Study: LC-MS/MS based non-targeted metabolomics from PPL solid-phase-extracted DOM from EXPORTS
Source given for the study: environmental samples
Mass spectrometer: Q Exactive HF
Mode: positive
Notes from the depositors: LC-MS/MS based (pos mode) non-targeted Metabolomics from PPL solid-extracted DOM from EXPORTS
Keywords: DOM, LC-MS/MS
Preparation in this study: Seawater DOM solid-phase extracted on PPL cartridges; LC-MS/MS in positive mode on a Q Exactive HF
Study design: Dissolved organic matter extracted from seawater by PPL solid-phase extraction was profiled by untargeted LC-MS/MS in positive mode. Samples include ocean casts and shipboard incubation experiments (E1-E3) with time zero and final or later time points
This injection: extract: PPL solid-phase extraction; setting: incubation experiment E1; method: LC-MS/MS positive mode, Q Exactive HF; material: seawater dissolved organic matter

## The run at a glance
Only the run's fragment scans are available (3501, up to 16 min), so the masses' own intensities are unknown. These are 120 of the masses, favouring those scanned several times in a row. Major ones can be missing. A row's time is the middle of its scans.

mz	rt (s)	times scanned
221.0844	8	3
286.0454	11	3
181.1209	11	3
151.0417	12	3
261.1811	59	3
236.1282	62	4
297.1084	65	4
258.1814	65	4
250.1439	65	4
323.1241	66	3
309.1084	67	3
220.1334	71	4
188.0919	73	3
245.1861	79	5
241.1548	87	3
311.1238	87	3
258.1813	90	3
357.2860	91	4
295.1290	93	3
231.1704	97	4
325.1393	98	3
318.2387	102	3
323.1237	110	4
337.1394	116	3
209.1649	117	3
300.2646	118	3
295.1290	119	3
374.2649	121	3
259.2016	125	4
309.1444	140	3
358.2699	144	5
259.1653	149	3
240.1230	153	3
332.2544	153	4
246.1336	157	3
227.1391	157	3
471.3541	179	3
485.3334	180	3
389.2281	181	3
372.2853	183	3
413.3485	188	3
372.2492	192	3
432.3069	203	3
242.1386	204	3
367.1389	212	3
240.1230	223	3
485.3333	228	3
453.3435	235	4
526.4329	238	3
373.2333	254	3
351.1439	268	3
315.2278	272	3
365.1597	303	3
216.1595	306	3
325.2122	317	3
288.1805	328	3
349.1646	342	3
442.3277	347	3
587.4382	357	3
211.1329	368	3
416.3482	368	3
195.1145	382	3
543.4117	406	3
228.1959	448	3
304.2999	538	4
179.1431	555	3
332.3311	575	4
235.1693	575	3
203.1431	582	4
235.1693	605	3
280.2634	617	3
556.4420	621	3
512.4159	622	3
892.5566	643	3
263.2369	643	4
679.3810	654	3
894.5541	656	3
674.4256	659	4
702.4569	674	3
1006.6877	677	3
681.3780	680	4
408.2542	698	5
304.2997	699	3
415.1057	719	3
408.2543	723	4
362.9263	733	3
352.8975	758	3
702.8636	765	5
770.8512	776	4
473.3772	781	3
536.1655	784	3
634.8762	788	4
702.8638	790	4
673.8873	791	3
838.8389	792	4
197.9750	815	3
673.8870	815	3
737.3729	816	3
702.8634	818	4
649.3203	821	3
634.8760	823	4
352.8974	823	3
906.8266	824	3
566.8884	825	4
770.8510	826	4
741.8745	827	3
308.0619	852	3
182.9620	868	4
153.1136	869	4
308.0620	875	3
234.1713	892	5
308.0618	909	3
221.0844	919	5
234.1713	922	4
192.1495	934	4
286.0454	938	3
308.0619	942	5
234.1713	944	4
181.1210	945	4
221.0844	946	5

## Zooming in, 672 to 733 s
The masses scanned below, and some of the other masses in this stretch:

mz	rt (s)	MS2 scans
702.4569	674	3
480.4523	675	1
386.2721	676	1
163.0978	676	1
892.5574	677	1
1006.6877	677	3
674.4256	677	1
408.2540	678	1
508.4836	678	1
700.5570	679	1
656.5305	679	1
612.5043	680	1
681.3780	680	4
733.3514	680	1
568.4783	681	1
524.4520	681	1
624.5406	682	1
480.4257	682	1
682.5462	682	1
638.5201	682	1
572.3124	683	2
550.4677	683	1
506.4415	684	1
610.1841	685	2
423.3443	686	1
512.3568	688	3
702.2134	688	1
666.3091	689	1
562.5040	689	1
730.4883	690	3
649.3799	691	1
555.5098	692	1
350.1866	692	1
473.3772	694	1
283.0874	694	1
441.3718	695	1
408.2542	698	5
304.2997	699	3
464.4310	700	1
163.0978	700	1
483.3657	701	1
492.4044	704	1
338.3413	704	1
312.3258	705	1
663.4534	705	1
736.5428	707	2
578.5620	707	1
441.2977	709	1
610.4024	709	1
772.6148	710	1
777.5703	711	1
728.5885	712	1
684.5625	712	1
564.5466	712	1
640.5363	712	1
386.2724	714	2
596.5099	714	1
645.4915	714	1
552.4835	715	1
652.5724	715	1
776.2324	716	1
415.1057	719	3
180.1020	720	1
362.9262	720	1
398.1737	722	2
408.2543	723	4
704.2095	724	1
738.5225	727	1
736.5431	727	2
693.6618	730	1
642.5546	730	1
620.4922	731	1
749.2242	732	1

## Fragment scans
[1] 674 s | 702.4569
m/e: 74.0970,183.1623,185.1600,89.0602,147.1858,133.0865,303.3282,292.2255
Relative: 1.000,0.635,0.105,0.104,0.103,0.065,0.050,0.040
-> Formula candidates: C40H64NO9+, score 0.36. Small ions: 133.0865 C6H13O3+, 89.0602 C4H9O2+, 74.0970 C4H12N+.

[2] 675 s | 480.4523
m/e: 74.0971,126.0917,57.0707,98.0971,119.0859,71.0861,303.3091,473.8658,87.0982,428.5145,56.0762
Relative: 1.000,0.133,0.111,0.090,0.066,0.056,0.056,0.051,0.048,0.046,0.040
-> Formula candidates: C29H58N3O2+, score 0.45. Small ions: 126.0917 C7H12NO+, 119.0859 C9H11+, 98.0971 C6H12N+, 74.0971 C4H12N+, 71.0861 C5H11+.

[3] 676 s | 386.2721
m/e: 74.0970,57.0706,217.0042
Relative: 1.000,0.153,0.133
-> Formula candidates: C21H40NO3S+, score 0.51. Top candidate: [M+H]+ of C21H39NO3S. If C21H40NO3S+: assigned ions: 74.0970 C4H12N+, 57.0706 C4H9+.

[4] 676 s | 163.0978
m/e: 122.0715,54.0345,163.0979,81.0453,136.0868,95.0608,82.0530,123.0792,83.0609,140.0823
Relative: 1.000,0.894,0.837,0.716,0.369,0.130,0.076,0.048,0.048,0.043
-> Ion formula C8H11N4+; adduct and structure open. Confidence 1.00.
Annotated peaks:
163.0979 C8H11N4+ precursor
136.0868 C7H10N3+ loss of HCN
122.0715 C6H8N3+ loss of C2H3N
95.0608 C5H7N2+ loss of C3H4N2
83.0609 C4H7N2+ loss of C4H4N2
81.0453 C4H5N2+ loss of C4H6N2
54.0345 C3H4N+

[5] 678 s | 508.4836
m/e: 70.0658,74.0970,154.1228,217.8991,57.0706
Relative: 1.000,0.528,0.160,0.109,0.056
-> Formula candidates: C31H62N3O2+, score 0.49. Small ions: 154.1228 C9H16NO+, 74.0970 C4H12N+, 70.0658 C4H8N+.

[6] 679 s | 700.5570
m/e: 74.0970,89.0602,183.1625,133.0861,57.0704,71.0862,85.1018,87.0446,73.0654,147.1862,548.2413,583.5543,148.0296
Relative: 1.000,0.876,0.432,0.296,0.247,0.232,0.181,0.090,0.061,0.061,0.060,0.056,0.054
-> Ion formula C36H78NO11+; adduct and structure open. Confidence 0.98. Likely class: Organooxygen compounds.
Annotated peaks:
133.0861 C6H13O3+
89.0602 C4H9O2+
87.0446 C4H7O2+
85.1018 C6H13+
73.0654 C4H9O+
71.0862 C5H11+
57.0704 C4H9+

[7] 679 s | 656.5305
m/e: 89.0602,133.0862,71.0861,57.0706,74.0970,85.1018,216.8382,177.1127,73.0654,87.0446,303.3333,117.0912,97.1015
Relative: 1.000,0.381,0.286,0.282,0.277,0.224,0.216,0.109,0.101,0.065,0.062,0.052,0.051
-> Ion formula C34H74NO10+; adduct and structure open. Confidence 1.00. Likely class: Organooxygen compounds.
Annotated peaks:
117.0912 C6H13O2+
97.1015 C7H13+
87.0446 C4H7O2+
85.1018 C6H13+
73.0654 C4H9O+
71.0861 C5H11+
57.0706 C4H9+

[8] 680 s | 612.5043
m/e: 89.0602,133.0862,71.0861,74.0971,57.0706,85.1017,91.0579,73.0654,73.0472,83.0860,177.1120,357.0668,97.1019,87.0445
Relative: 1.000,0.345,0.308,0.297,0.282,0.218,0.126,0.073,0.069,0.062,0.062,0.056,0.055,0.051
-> Ion formula C32H70NO9+; adduct and structure open. Confidence 0.94.
Annotated peaks:
97.1019 C7H13+
87.0445 C4H7O2+
85.1017 C6H13+
83.0860 C6H11+
73.0654 C4H9O+
71.0861 C5H11+
57.0706 C4H9+

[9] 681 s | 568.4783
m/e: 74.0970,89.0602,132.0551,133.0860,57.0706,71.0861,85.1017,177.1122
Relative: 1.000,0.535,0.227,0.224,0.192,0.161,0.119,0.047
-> Ion formula C30H66NO8+; adduct and structure open. Confidence 0.96. Likely class: Organooxygen compounds.
Annotated peaks:
85.1017 C6H13+
71.0861 C5H11+
57.0706 C4H9+

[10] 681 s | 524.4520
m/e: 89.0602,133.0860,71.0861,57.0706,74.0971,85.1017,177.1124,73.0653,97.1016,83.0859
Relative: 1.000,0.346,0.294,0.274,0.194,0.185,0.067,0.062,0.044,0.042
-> [M+NH4]+ of C28H58O7; a weak lead is CCCCCCCCCCCCCCCCOCCOCCOCCOCCOCCOCCO or something close to it. Confidence 0.67. Likely class: Organooxygen compounds.
Annotated peaks:
97.1016 C7H13+
85.1017 C6H13+
83.0859 C6H11+
73.0653 C4H9O+
71.0861 C5H11+
57.0706 C4H9+

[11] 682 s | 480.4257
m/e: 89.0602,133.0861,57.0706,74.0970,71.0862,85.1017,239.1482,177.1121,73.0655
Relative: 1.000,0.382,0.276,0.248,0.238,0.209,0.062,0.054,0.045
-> Ion formula C26H58NO6+; adduct and structure open. Confidence 0.98. Likely class: Organooxygen compounds.
Annotated peaks:
85.1017 C6H13+
73.0655 C4H9O+
71.0862 C5H11+
57.0706 C4H9+

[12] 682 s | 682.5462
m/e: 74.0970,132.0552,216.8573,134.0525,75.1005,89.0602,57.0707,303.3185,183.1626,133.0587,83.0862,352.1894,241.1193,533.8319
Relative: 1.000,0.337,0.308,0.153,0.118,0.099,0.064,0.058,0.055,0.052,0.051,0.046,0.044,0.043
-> Ion formula C36H76NO10+; adduct and structure open. This ion alone may not settle the call. Confidence 0.91.
Annotated peaks:
83.0862 C6H11+
74.0970 C4H12N+
57.0707 C4H9+

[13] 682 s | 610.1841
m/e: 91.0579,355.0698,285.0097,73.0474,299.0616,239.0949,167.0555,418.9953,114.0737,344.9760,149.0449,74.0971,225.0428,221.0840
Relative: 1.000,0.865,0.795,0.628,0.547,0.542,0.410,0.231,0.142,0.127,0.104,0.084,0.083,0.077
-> Likely siloxane background ion. Confidence 0.95.

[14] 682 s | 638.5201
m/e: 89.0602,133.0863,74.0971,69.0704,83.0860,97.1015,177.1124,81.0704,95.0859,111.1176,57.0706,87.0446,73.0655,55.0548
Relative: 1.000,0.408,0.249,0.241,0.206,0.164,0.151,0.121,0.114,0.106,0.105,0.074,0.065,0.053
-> Ion formula C34H72NO9+; adduct and structure open. Confidence 0.97. Likely class: Organooxygen compounds.
Annotated peaks:
111.1176 C8H15+
97.1015 C7H13+
95.0859 C7H11+
87.0446 C4H7O2+
83.0860 C6H11+
81.0704 C6H9+
73.0655 C4H9O+
69.0704 C5H9+
57.0706 C4H9+
55.0548 C4H7+

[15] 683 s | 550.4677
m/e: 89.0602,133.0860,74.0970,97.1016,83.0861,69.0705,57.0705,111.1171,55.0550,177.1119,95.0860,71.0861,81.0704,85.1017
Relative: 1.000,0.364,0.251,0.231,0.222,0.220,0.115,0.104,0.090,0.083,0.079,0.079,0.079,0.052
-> Ion formula C30H64NO7+; adduct and structure open. Confidence 0.95. Likely class: Organooxygen compounds.
Annotated peaks:
111.1171 C8H15+
97.1016 C7H13+
95.0860 C7H11+
85.1017 C6H13+
83.0861 C6H11+
81.0704 C6H9+
71.0861 C5H11+
69.0705 C5H9+
57.0705 C4H9+
55.0550 C4H7+

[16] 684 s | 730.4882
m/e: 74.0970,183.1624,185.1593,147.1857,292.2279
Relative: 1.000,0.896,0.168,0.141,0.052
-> Formula candidates: C42H68NO9+, score 0.39. Small ions: 74.0970 C4H12N+.

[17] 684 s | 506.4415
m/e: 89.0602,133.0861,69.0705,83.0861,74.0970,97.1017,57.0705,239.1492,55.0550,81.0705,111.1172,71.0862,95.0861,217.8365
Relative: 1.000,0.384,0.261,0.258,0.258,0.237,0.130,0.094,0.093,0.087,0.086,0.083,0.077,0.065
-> Ion formula C28H60NO6+; adduct and structure open. Confidence 1.00. Likely class: Organooxygen compounds.
Annotated peaks:
239.1492 C10H23O6+
111.1172 C8H15+
97.1017 C7H13+
95.0861 C7H11+
83.0861 C6H11+
81.0705 C6H9+
71.0862 C5H11+
69.0705 C5H9+
57.0705 C4H9+
55.0550 C4H7+

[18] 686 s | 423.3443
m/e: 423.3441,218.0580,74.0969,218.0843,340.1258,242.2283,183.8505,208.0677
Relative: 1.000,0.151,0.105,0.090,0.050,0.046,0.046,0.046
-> Ion formula C24H48NaO4+; adduct and structure open. This ion alone may not settle the call.

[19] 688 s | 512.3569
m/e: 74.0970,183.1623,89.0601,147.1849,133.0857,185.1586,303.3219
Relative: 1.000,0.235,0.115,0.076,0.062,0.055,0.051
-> Formula candidates: C28H50NO7+, score 0.18. Small ions: 89.0601 C4H9O2+, 74.0970 C4H12N+.

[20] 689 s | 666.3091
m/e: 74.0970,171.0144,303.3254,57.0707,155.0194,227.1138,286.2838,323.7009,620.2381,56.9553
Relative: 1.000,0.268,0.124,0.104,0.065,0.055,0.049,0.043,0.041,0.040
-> Formula candidates: C26H53NO16P+, score 0.14. Small ions: 74.0970 C4H12N+.

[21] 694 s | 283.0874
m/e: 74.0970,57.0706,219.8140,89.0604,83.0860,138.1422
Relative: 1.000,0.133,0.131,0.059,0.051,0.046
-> Formula candidates: C16H12FN2O2+, score 0.40. Small ions: 83.0860 C6H11+, 74.0970 C4H12N+.

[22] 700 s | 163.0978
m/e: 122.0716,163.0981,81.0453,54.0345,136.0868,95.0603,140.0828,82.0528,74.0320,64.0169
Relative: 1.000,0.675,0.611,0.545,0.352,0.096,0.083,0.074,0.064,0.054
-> Ion formula C8H11N4+; adduct and structure open. Confidence 1.00.
Annotated peaks:
163.0981 C8H11N4+ precursor
136.0868 C7H10N3+ loss of HCN
122.0716 C6H8N3+ loss of C2H3N
95.0603 C5H7N2+ loss of C3H4N2
81.0453 C4H5N2+ loss of C4H6N2
54.0345 C3H4N+

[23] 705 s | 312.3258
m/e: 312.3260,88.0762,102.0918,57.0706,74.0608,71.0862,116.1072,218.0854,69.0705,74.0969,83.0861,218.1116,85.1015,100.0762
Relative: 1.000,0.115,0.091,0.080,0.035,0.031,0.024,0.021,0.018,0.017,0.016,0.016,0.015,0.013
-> [M+H]+ of C20H41NO; a weak lead is Icosanamide, CCCCCCCCCCCCCCCCCCCC(N)=O or something close to it. Confidence 0.52. Likely class: Fatty Acyls.
Annotated peaks:
312.3260 C20H42NO+ precursor
116.1072 C6H14NO+
102.0918 C5H12NO+
100.0762 C5H10NO+
88.0762 C4H10NO+
85.1015 C6H13+
83.0861 C6H11+
74.0969 C4H12N+
74.0608 C3H8NO+
71.0862 C5H11+
69.0705 C5H9+
57.0706 C4H9+
Chance of each structure for C20H41NO [M+H]+:
Icosanamide, CCCCCCCCCCCCCCCCCCCC(N)=O (0.35)
other (0.65)

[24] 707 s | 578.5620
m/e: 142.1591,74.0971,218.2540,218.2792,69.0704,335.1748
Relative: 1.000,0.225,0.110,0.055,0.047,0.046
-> Formula candidates: C36H72N3O2+, score 0.27. Small ions: 142.1591 C9H20N+, 74.0971 C4H12N+.

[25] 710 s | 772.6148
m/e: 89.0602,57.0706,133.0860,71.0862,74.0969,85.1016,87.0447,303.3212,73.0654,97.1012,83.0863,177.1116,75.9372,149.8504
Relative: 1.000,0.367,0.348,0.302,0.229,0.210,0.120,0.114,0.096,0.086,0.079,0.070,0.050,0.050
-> Ion formula C40H86NO12+; adduct and structure open. Confidence 0.95. Likely class: Organooxygen compounds.
Annotated peaks:
133.0860 C6H13O3+
97.1012 C7H13+
89.0602 C4H9O2+
87.0447 C4H7O2+
85.1016 C6H13+
83.0863 C6H11+
73.0654 C4H9O+
71.0862 C5H11+
57.0706 C4H9+

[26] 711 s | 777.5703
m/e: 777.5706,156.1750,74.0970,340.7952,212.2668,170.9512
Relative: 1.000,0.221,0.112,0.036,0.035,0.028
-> Ion formula C40H82NaO12+; adduct and structure open. This ion alone may not settle the call.

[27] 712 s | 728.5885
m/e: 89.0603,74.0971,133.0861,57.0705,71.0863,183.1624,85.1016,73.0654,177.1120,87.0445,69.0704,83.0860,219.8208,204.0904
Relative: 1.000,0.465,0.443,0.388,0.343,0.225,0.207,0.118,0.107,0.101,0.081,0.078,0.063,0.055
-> Ion formula C38H82NO11+; adduct and structure open. Confidence 0.94. Likely class: Organooxygen compounds.
Annotated peaks:
87.0445 C4H7O2+
85.1016 C6H13+
83.0860 C6H11+
73.0654 C4H9O+
71.0863 C5H11+
69.0704 C5H9+
57.0705 C4H9+

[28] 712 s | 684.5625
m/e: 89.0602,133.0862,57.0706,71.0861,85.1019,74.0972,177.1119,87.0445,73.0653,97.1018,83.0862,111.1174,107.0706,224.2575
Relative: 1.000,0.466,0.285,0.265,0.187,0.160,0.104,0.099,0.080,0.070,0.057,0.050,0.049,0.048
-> [M+NH4]+ of C36H74O10; a weak lead is CCCCCCCCCCCCCCCCCCOCCOCCOCCOCCOCCOCCOCCOCCOCCO or something close to it. Confidence 0.54. Likely class: Organooxygen compounds.
Annotated peaks:
111.1174 C8H15+
107.0706 C4H11O3+
97.1018 C7H13+
87.0445 C4H7O2+
85.1019 C6H13+
83.0862 C6H11+
73.0653 C4H9O+
71.0861 C5H11+
57.0706 C4H9+

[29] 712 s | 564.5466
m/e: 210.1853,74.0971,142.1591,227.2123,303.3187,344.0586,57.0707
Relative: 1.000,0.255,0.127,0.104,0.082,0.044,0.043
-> Formula candidates: C35H70N3O2+, score 0.51. Top candidate: [M+H]+ of C35H69N3O2. If C35H70N3O2+: fragment formulas: 227.2123 C13H27N2O+, 210.1853 C13H24NO+, 142.1591 C9H20N+, 74.0971 C4H12N+, 57.0707 C4H9+.

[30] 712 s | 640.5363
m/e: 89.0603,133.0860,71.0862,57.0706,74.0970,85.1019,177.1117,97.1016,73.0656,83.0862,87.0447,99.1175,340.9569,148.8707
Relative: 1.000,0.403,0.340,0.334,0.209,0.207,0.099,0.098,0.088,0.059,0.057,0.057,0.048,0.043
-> Ion formula C34H74NO9+; adduct and structure open. Confidence 0.98. Likely class: Organooxygen compounds.
Annotated peaks:
99.1175 C7H15+
97.1016 C7H13+
87.0447 C4H7O2+
85.1019 C6H13+
83.0862 C6H11+
73.0656 C4H9O+
71.0862 C5H11+
57.0706 C4H9+

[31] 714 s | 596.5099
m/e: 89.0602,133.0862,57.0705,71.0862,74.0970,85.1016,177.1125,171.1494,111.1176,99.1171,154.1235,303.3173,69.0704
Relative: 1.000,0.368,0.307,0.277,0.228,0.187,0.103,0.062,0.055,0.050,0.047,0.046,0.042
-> Ion formula probably C32H70NO8+. Confidence 0.86. Likely class: Organooxygen compounds.
Annotated peaks:
154.1235 C9H16NO+
111.1176 C8H15+
99.1171 C7H15+
85.1016 C6H13+
71.0862 C5H11+
69.0704 C5H9+
57.0705 C4H9+

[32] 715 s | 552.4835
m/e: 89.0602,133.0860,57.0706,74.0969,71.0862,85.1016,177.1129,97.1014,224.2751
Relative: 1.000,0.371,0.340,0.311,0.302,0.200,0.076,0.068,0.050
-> Ion formula C30H66NO7+; adduct and structure open. Confidence 0.95. Likely class: Organooxygen compounds.
Annotated peaks:
97.1014 C7H13+
85.1016 C6H13+
71.0862 C5H11+
57.0706 C4H9+

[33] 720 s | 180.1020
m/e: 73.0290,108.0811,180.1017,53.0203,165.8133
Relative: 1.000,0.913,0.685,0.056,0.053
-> Ion C10H14NO2+, likely [M+H]+ of C10H13NO2; structure open. Confidence 0.92.
Annotated peaks:
180.1017 C10H14NO2+ precursor
108.0811 C7H10N+ loss of C3H4O2
73.0290 C3H5O2+

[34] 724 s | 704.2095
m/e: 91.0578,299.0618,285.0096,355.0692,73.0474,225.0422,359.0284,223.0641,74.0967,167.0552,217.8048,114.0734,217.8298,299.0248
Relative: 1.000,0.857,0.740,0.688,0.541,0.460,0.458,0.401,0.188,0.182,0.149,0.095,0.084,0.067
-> Likely siloxane background ion. Confidence 0.95.

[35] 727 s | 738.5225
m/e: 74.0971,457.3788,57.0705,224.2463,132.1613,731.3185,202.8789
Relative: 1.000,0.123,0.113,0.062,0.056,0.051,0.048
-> Small ions: 74.0971 C4H12N+, 57.0705 C4H9+.

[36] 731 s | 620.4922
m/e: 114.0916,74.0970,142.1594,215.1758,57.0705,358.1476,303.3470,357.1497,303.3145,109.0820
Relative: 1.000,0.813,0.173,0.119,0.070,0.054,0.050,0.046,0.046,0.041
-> Formula candidates: C34H70NO6S+, score 0.32. Small ions: 142.1594 C9H20N+, 114.0916 C6H12NO+, 74.0970 C4H12N+.

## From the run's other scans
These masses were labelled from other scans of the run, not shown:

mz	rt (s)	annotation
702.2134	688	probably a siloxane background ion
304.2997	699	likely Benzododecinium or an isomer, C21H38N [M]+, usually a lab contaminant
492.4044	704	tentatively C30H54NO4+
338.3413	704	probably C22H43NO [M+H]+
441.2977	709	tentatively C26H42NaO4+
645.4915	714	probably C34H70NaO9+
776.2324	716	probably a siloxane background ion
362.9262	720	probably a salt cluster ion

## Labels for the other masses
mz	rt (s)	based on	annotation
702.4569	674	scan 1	unlabelled
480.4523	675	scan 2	unlabelled
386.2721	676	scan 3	unlabelled
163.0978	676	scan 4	C8H11N4+
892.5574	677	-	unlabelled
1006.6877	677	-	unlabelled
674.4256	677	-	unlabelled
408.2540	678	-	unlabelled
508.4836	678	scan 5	unlabelled
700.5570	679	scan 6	C36H78NO11+
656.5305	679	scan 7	C34H74NO10+
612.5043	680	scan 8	C32H70NO9+
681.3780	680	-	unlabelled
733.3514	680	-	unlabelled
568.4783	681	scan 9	C30H66NO8+
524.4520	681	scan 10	tentatively CCCCCCCCCCCCCCCCOCCOCCOCCOCCOCCOCCO or an isomer, C28H58O7 [M+NH4]+, usually a lab contaminant
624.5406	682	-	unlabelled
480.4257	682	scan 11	C26H58NO6+
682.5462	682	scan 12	probably C36H76NO10+
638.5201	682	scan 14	C34H72NO9+
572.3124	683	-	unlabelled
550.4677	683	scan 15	C30H64NO7+
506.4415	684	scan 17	C28H60NO6+
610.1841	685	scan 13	probably a siloxane background ion
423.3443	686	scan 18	probably C24H48NaO4+
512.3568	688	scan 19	unlabelled
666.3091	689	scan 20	unlabelled
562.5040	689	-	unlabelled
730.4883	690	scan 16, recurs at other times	unlabelled (perhaps background, or a peak's tail)
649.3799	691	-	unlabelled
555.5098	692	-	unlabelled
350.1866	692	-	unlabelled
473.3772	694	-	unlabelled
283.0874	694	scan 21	unlabelled
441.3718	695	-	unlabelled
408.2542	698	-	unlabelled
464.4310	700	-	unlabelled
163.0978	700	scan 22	C8H11N4+
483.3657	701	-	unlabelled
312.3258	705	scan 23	tentatively Icosanamide or an isomer, C20H41NO [M+H]+
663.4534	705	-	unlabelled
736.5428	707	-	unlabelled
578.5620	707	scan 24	unlabelled
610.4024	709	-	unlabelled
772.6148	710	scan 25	C40H86NO12+
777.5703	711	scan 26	probably C40H82NaO12+
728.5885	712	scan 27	C38H82NO11+
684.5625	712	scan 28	tentatively CCCCCCCCCCCCCCCCCCOCCOCCOCCOCCOCCOCCOCCOCCOCCO or an isomer, C36H74O10 [M+NH4]+, usually a lab contaminant
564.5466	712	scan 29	unlabelled
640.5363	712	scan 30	C34H74NO9+
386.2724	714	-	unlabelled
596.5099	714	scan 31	tentatively C32H70NO8+
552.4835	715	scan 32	C30H66NO7+
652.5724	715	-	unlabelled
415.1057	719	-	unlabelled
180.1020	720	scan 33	probably C10H13NO2 [M+H]+
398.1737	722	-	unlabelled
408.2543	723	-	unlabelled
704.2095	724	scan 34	probably a siloxane background ion
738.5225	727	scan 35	unlabelled
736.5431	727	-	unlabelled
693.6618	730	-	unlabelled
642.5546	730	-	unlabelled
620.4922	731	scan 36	unlabelled
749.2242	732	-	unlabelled